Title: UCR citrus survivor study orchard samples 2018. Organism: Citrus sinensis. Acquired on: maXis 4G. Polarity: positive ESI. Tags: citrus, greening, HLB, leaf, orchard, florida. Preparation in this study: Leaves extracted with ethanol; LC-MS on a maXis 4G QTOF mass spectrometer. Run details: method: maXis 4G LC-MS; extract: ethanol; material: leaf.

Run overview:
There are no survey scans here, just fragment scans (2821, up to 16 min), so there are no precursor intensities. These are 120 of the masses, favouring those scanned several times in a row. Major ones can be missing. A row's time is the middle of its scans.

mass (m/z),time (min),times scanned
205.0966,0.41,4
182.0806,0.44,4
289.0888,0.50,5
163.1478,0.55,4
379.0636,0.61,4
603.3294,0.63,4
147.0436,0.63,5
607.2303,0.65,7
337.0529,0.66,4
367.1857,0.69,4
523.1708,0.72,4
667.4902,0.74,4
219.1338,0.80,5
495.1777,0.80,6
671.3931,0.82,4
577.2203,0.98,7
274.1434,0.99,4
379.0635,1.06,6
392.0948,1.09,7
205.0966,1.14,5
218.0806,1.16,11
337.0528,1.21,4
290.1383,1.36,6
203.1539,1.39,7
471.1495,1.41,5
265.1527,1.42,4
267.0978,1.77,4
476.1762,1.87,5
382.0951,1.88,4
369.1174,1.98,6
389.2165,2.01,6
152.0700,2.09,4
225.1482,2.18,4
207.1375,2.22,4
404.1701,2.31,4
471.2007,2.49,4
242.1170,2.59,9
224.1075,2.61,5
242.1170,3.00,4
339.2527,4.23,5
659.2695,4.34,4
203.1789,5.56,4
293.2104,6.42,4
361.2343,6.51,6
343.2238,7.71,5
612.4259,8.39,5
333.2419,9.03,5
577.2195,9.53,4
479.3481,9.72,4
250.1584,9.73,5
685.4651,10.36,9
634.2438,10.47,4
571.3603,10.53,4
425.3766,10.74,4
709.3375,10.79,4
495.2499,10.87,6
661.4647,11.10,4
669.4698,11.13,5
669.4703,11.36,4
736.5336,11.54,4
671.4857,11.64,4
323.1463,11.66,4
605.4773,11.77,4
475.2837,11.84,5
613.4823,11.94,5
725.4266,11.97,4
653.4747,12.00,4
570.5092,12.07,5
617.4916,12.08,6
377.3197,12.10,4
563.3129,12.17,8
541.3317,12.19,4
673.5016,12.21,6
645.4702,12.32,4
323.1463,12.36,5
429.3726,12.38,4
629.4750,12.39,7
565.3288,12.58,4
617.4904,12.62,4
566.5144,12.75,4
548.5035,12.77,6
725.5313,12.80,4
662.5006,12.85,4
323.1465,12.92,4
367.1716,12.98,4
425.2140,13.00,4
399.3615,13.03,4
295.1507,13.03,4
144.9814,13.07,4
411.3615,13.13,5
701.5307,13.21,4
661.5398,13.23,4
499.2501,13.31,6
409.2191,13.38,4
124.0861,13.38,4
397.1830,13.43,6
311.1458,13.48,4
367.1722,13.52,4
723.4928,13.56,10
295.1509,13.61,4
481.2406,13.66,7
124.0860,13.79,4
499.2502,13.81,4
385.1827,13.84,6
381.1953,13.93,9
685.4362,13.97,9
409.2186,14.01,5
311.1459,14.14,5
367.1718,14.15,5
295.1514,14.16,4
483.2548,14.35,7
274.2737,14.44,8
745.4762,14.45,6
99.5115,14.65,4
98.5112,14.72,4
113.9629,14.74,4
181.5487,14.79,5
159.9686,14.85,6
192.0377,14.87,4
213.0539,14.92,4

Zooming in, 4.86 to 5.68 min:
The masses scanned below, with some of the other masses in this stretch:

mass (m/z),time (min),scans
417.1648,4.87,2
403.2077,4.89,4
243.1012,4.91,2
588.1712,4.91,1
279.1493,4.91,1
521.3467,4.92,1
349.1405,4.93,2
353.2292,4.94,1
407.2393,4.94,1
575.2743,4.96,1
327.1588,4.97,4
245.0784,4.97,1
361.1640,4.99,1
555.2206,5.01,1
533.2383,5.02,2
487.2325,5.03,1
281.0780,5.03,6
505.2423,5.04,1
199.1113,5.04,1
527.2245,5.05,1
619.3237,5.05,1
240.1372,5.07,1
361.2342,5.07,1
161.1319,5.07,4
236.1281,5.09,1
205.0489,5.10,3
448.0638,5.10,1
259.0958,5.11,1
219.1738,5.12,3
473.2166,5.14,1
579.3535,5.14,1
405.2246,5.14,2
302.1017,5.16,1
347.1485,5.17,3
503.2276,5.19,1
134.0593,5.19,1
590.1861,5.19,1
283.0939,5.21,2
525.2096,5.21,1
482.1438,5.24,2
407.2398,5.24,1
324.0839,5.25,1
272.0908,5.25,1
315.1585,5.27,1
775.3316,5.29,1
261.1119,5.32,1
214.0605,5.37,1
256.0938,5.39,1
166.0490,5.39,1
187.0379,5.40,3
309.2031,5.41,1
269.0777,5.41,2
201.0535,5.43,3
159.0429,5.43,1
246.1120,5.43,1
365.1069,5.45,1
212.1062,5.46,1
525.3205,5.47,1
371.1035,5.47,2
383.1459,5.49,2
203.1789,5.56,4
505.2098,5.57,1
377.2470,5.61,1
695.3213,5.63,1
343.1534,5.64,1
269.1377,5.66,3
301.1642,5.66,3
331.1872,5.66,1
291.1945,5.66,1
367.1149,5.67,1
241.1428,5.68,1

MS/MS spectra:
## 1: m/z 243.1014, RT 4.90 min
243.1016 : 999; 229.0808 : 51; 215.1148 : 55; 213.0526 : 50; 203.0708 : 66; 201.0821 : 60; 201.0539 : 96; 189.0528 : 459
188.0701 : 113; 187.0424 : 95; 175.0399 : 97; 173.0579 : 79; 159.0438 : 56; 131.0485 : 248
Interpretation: The ion is C15H15O3+. A better scan would help confirm this. Estimated probability 0.97.
Fragment ions:
- 243.1016: C15H15O3+ precursor
- 213.0526: C13H9O3+ loss of C2H6
- 201.0539: C12H9O3+ loss of C3H6
- 189.0528: C11H9O3+ loss of C4H6
- 159.0438: C10H7O2+ loss of C5H8O
- 131.0485: C9H7O+ loss of C6H8O2
Structure candidates, most likely first:
- Auraptenol, C=C(C)C(O)Cc1c(OC)ccc2ccc(=O)oc12 as [M+H-H2O]+ (0.28)
- Micromarin F, COc1ccc2ccc(=O)oc2c1CC=C(C)CO as [M+H-H2O]+ (0.06)
- Meranzin, COc1ccc2ccc(=O)oc2c1CC(O)C(C)(C)O as [M+H-2H2O]+ (0.06)
- none of these (0.60)

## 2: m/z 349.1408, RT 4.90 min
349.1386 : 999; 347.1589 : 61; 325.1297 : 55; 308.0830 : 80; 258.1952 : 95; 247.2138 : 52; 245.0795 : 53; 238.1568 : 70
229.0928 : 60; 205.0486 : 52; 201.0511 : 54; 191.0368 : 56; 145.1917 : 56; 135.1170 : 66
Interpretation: Ion formula probably C20H22NaO4+. This ion alone may not settle the call.

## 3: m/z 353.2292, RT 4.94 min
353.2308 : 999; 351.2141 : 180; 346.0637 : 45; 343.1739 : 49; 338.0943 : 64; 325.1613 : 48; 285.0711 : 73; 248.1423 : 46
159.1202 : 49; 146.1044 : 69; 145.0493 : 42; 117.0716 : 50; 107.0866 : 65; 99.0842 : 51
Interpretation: Ion formula probably C20H33O5+. This spectrum alone may not be enough to confirm it.

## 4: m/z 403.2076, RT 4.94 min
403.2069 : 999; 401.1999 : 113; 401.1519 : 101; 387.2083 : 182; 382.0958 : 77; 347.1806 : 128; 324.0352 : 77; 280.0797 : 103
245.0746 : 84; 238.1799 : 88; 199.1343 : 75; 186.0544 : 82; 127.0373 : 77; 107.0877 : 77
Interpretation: Ion formula probably C21H32NaO6+.

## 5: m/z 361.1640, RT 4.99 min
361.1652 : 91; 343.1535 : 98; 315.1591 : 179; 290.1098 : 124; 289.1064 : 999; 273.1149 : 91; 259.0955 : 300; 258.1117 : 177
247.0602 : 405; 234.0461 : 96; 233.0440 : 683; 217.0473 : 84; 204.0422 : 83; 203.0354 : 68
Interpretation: Ion C20H25O6+, likely [M+H]+ of C20H24O6; structure open. Estimated probability 0.95.
Fragment ions:
- 361.1652: C20H25O6+ precursor
- 343.1535: C20H23O5+ loss of H2O
- 315.1591: C19H23O4+ loss of CH2O2
- 289.1064: C16H17O5+ loss of C4H8O
- 259.0955: C15H15O4+ loss of C5H10O2
- 233.0440: C12H9O5+ loss of C8H16O

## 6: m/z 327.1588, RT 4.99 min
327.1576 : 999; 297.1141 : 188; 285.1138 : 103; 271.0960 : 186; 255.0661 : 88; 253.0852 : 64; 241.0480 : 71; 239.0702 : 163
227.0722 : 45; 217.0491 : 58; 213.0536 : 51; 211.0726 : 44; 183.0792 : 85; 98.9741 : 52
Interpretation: The ion is C20H23O4+. A better scan would help confirm this.

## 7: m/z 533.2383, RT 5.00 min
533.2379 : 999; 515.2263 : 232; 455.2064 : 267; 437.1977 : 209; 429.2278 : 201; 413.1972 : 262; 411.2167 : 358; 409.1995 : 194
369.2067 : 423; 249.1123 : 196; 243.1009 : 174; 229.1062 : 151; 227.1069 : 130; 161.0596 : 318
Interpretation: The ion is C28H37O10+.

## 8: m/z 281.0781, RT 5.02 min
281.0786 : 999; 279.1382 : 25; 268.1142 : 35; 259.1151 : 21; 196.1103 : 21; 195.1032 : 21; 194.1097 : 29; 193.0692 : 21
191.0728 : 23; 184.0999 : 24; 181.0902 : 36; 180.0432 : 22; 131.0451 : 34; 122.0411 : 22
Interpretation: Ion formula probably C15H14NaO4+. A better scan would help confirm this.

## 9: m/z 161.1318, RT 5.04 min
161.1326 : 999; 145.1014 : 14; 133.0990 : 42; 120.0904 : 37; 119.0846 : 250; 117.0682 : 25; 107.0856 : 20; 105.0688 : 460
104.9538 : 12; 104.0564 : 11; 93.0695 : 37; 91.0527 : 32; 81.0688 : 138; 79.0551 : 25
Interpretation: The ion is C12H17+. A better scan would help confirm this. Estimated probability 0.97.
Fragment ions:
- 161.1326: C12H17+ precursor
- 119.0846: C9H11+ loss of C3H6
- 107.0856: C8H11+ loss of C4H6
- 105.0688: C8H9+ loss of C4H8
- 93.0695: C7H9+ loss of C5H8
- 81.0688: C6H9+ loss of C6H8

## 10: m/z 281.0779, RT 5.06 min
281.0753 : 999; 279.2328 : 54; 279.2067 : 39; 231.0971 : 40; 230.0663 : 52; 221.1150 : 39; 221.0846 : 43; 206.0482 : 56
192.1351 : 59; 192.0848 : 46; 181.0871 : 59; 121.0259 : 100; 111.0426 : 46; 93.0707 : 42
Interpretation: Unassigned.

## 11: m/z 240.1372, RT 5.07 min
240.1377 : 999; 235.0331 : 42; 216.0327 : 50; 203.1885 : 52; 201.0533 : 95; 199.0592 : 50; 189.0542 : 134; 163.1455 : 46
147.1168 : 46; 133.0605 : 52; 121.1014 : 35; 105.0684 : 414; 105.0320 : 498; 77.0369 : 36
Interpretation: Small ions: 147.1168 C11H15+, 121.1014 C9H13+.

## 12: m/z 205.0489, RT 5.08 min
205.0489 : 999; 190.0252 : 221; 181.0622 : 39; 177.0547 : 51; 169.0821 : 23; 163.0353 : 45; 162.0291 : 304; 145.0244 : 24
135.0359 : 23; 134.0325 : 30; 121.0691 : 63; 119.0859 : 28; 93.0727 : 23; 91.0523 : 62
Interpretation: The ion is C11H9O4+. A better scan would help confirm this.

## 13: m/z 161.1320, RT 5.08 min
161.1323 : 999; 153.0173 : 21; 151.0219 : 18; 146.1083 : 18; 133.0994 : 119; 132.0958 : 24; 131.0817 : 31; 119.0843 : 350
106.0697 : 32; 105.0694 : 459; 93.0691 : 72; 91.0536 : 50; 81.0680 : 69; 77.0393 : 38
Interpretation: The ion is C12H17+. A better scan would help confirm this. Estimated probability 0.98.
Fragment ions:
- 161.1323: C12H17+ precursor
- 119.0843: C9H11+ loss of C3H6
- 105.0694: C8H9+ loss of C4H8
- 93.0691: C7H9+ loss of C5H8
- 91.0536: C7H7+ loss of C5H10
Structure candidates for C12H18O [M+H-H2O]+, most likely first:
- 1-ethenyl-2-methyl-5-prop-1-en-2-ylcyclohex-2-en-1-ol, C=CC1(O)CC(C(=C)C)CC=C1C (0.12)
- CC1(C)C2CC=C(C3(O)CC3)C1C2 (0.06)
- 3-(6,6-dimethyl-2-bicyclo[3.1.1]hept-2-enyl)prop-2-en-1-ol, CC1(C)C2CC=C(C=CCO)C1C2 (0.03)
- 4,7-dimethyl-2,3,4,4a,5,6-hexahydronaphthalen-2-ol, CC1=CC2=CC(O)CC(C)C2CC1 (0.03)
- none of these (0.76)

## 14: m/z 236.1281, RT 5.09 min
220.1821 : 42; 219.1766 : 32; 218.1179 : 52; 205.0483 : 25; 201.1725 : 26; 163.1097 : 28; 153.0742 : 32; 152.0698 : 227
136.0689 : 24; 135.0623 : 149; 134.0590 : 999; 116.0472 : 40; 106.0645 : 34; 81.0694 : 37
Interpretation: Ion C13H18NO3+, likely [M+H]+ of C13H17NO3; structure open. A better scan would help confirm this. Estimated probability 0.72.
Fragment ions:
- 152.0698: C8H10NO2+ loss of C5H8O
- 134.0590: C8H8NO+ loss of C5H10O2

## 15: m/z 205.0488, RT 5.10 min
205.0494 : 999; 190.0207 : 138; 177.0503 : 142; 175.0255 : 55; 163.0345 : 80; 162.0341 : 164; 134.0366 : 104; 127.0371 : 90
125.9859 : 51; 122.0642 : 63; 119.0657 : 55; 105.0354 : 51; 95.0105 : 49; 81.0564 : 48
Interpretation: Ion formula probably C11H9O4+. May be an in-source fragment.

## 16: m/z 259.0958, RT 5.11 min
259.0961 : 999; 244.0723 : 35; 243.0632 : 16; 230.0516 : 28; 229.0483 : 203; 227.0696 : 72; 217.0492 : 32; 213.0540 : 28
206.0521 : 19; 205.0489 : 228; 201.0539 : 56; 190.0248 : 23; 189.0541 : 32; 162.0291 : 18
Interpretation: The ion is C15H15O4+. Estimated probability 1.00. Likely class: Coumarins and derivatives.
Fragment ions:
- 259.0961: C15H15O4+ precursor
- 244.0723: C14H12O4+•
- 243.0632: C14H11O4+ loss of CH4
- 229.0483: C13H9O4+ loss of C2H6
- 227.0696: C14H11O3+ loss of CH4O
- 217.0492: C12H9O4+ loss of C3H6
- 213.0540: C13H9O3+ loss of C2H6O
- 205.0489: C11H9O4+ loss of C4H6
- 201.0539: C12H9O3+ loss of C3H6O
- 190.0248: C10H6O4+•
- 189.0541: C11H9O3+ loss of C4H6O

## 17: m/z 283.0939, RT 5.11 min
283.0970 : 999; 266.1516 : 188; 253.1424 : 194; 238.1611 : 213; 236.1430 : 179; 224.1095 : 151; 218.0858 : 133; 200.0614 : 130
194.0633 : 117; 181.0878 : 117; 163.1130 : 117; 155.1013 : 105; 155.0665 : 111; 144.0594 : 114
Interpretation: No annotation.

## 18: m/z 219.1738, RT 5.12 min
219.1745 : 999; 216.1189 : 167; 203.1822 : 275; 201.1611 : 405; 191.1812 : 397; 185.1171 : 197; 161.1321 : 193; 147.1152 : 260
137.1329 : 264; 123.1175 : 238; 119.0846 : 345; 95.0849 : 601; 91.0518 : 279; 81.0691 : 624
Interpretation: The ion is C15H23O+.

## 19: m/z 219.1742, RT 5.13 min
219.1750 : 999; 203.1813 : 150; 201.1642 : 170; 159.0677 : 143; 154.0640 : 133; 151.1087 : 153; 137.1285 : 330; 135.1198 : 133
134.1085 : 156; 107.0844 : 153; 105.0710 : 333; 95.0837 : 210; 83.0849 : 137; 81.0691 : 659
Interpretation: Neutral losses: H2O to 201.1642. Small ions: 107.0844 C8H11+, 83.0849 C6H11+, 81.0691 C6H9+.

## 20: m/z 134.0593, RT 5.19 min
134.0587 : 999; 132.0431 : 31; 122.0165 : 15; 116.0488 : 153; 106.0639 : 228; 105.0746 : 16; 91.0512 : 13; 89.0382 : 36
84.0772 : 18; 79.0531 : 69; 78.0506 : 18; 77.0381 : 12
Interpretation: The ion is C8H8NO+. Estimated probability 1.00.
Fragment ions:
- 134.0587: C8H8NO+ precursor
- 116.0488: C8H6N+ loss of H2O
- 106.0639: C7H8N+ loss of CO
- 89.0382: C7H5+ loss of CH3NO
- 79.0531: C6H7+ loss of C2HNO
- 77.0381: C6H5+ loss of C2H3NO
Structure candidates, most likely first:
- Isoindolin-1-one, OC1=NCc2ccccc21 as [M+H]+ (0.17)
- 2-Oxindole, O=C1Cc2ccccc2N1 as [M+H]+ (0.07)
- N-Methylanthranilic Acid, CNc1ccccc1C(=O)O as [M+H-H2O]+ (0.05)
- none of these (0.71)

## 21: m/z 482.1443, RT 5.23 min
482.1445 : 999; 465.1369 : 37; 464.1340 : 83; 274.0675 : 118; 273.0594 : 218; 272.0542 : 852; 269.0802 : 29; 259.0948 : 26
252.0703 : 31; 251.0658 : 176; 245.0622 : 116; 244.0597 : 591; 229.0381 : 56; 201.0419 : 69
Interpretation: Ion C25H24NO9+, likely [M+H]+ of C25H23NO9; structure open. Estimated probability 0.94.
Fragment ions:
- 482.1445: C25H24NO9+ precursor
- 464.1340: C25H22NO8+ loss of H2O
- 274.0675: C11H14O8+•
- 272.0542: C14H10NO5+
- 244.0597: C13H10NO4+

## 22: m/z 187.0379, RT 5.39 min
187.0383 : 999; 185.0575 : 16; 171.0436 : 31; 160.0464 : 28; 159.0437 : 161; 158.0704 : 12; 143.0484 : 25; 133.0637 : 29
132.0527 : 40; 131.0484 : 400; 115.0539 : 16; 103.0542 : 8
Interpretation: The ion is C11H7O3+. Estimated probability 0.99. Likely class: Coumarins and derivatives.
Fragment ions:
- 187.0383: C11H7O3+ precursor
- 159.0437: C10H7O2+ loss of CO
- 143.0484: C10H7O+ loss of CO2
- 131.0484: C9H7O+ loss of C2O2

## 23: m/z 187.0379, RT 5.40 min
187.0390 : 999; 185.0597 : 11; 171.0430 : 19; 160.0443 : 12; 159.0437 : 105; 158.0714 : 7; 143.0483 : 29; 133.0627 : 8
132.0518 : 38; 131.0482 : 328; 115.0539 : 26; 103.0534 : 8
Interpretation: The ion is C11H7O3+. Estimated probability 0.99. Likely class: Coumarins and derivatives.
Fragment ions:
- 187.0390: C11H7O3+ precursor
- 159.0437: C10H7O2+ loss of CO
- 143.0483: C10H7O+ loss of CO2
- 131.0482: C9H7O+ loss of C2O2
- 115.0539: C9H7+ loss of C2O3

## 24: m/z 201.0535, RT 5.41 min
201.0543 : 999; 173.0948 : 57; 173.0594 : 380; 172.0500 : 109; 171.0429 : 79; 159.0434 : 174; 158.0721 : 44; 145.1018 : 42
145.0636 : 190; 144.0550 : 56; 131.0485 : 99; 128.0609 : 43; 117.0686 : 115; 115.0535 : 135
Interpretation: The ion is C12H9O3+. Estimated probability 0.92.
Fragment ions:
- 201.0543: C12H9O3+ precursor
- 173.0594: C11H9O2+ loss of CO
- 171.0429: C11H7O2+ loss of CH2O
- 159.0434: C10H7O2+ loss of C2H2O
- 145.0636: C10H9O+ loss of C2O2
- 131.0485: C9H7O+ loss of C3H2O2
- 128.0609: C10H8+•
- 117.0686: C9H9+ loss of C3O3
- 115.0535: C9H7+ loss of C3H2O3

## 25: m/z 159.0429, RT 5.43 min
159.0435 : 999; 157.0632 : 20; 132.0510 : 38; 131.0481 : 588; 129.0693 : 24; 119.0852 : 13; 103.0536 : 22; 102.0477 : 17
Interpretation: The ion is C10H7O2+. May be an in-source fragment. Estimated probability 0.94.
Fragment ions:
- 159.0435: C10H7O2+ precursor
- 131.0481: C9H7O+ loss of CO

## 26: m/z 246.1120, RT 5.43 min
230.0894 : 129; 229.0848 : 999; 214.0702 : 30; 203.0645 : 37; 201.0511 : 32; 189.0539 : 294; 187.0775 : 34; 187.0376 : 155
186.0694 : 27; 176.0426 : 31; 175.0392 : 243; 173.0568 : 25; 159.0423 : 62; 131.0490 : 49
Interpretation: Ion formula probably C14H16NO3+. This ion alone may not settle the call. Estimated probability 0.76.
Fragment ions:
- 229.0848: C14H13O3+ loss of NH3
- 189.0539: C11H9O3+ loss of C3H7N
- 187.0376: C11H7O3+ loss of C3H9N
- 159.0423: C10H7O2+ loss of C4H9NO
- 131.0490: C9H7O+ loss of C5H9NO2

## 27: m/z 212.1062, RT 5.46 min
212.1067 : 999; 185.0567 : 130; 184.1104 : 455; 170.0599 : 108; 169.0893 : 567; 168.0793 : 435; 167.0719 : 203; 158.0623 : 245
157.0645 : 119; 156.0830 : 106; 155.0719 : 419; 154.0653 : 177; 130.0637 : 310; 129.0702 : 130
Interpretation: The ion is C14H14NO+. Estimated probability 0.92.
Fragment ions:
- 212.1067: C14H14NO+ precursor
- 184.1104: C13H14N+ loss of CO
- 170.0599: C11H8NO+ loss of C3H6
- 168.0793: C12H10N+ loss of C2H4O
- 167.0719: C12H9N+•
- 157.0645: C11H9O+ loss of C3H5N
- 155.0719: C11H9N+•
- 154.0653: C11H8N+ loss of C3H6O
- 130.0637: C9H8N+ loss of C5H6O
- 129.0702: C10H9+ loss of C4H5NO

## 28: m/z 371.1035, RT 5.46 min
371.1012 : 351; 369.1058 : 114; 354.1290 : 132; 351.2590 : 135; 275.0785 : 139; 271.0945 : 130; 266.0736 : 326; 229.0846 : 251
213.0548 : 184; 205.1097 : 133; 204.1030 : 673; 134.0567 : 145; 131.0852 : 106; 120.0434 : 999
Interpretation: Small ions: 131.0852 C10H11+.

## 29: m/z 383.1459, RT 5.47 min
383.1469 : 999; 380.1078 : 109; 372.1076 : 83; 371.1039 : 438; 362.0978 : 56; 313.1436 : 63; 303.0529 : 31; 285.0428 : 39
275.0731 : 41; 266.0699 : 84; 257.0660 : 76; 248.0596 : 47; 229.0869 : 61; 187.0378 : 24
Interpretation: Ion formula probably C20H24NaO6+. A better scan would help confirm this.

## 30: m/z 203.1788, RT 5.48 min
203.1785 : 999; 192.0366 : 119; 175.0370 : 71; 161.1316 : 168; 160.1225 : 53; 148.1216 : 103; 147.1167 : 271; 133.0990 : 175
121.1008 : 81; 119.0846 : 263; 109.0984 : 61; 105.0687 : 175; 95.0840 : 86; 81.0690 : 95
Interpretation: The ion is C15H23+.

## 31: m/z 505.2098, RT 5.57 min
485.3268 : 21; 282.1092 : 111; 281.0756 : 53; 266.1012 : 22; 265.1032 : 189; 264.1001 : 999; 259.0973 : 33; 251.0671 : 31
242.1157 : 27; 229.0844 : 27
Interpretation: Tentative formulas, best first: C24H33N4O6S+ 0.09.

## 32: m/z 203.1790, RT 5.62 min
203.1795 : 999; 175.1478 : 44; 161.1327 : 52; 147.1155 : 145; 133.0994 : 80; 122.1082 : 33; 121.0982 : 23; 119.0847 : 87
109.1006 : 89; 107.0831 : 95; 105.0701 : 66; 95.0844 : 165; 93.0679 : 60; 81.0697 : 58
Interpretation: The ion is C15H23+. Estimated probability 1.00.
Fragment ions:
- 203.1795: C15H23+ precursor
- 175.1478: C13H19+ loss of C2H4
- 147.1155: C11H15+ loss of C4H8
- 119.0847: C9H11+ loss of C6H12
- 109.1006: C8H13+ loss of C7H10
- 105.0701: C8H9+ loss of C7H14
- 95.0844: C7H11+ loss of C8H12
- 81.0697: C6H9+ loss of C9H14

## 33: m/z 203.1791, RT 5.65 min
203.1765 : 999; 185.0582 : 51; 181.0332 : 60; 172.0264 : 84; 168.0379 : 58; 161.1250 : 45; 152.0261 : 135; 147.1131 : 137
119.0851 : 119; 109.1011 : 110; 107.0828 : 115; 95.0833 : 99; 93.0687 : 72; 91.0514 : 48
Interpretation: Small ions: 119.0851 C9H11+, 109.1011 C8H13+.

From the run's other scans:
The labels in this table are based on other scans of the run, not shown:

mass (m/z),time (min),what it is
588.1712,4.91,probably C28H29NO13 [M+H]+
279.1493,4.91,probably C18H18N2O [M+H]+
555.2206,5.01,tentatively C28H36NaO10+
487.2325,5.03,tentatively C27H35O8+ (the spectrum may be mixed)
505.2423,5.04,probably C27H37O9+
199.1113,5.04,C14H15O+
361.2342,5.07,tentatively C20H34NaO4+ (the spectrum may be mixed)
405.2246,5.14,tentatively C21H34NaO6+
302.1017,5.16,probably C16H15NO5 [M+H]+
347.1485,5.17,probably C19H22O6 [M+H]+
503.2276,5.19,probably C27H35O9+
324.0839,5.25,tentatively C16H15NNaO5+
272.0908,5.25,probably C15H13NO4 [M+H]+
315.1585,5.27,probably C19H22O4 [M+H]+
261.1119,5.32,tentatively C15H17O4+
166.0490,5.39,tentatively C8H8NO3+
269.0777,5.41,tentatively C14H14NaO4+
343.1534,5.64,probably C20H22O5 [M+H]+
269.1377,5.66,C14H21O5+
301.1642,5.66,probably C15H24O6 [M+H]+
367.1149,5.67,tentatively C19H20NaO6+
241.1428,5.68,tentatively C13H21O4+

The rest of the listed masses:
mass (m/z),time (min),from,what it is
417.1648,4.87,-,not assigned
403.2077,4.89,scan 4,tentatively C21H32NaO6+
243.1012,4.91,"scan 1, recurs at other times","probably C15H15O3+ (perhaps background, or a peak's tail)"
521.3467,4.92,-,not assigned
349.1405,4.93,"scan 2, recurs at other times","tentatively C20H22NaO4+ (perhaps background, or a peak's tail)"
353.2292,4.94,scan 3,tentatively C20H33O5+
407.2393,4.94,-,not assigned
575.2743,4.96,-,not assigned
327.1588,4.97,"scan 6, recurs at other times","probably C20H23O4+ (perhaps background, or a peak's tail)"
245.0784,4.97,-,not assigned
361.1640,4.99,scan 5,probably C20H24O6 [M+H]+
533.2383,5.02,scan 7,probably C28H37O10+
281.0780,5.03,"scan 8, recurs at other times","tentatively C15H14NaO4+ (perhaps background, or a peak's tail)"
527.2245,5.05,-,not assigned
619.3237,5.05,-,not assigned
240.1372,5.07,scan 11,not assigned
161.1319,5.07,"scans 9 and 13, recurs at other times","probably C12H17+ (perhaps background, or a peak's tail)"
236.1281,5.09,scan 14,probably C13H17NO3 [M+H]+
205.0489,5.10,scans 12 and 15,probably C11H9O4+
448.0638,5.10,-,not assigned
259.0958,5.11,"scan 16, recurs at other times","C15H15O4+ (perhaps background, or a peak's tail)"
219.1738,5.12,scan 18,probably C15H23O+
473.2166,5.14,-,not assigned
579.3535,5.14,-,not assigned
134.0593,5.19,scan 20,C8H8NO+
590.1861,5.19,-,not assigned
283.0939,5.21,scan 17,not assigned
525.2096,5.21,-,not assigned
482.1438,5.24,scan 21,probably C25H23NO9 [M+H]+
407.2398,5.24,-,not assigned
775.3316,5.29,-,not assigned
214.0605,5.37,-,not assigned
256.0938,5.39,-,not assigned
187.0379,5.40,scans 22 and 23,C11H7O3+
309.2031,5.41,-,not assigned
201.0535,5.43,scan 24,C12H9O3+
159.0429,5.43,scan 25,probably C10H7O2+
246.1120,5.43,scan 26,tentatively C14H16NO3+
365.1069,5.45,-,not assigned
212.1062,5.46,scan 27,C14H14NO+
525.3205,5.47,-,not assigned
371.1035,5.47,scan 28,not assigned
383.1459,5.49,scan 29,tentatively C20H24NaO6+
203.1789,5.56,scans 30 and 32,probably C15H23+
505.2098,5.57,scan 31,not assigned
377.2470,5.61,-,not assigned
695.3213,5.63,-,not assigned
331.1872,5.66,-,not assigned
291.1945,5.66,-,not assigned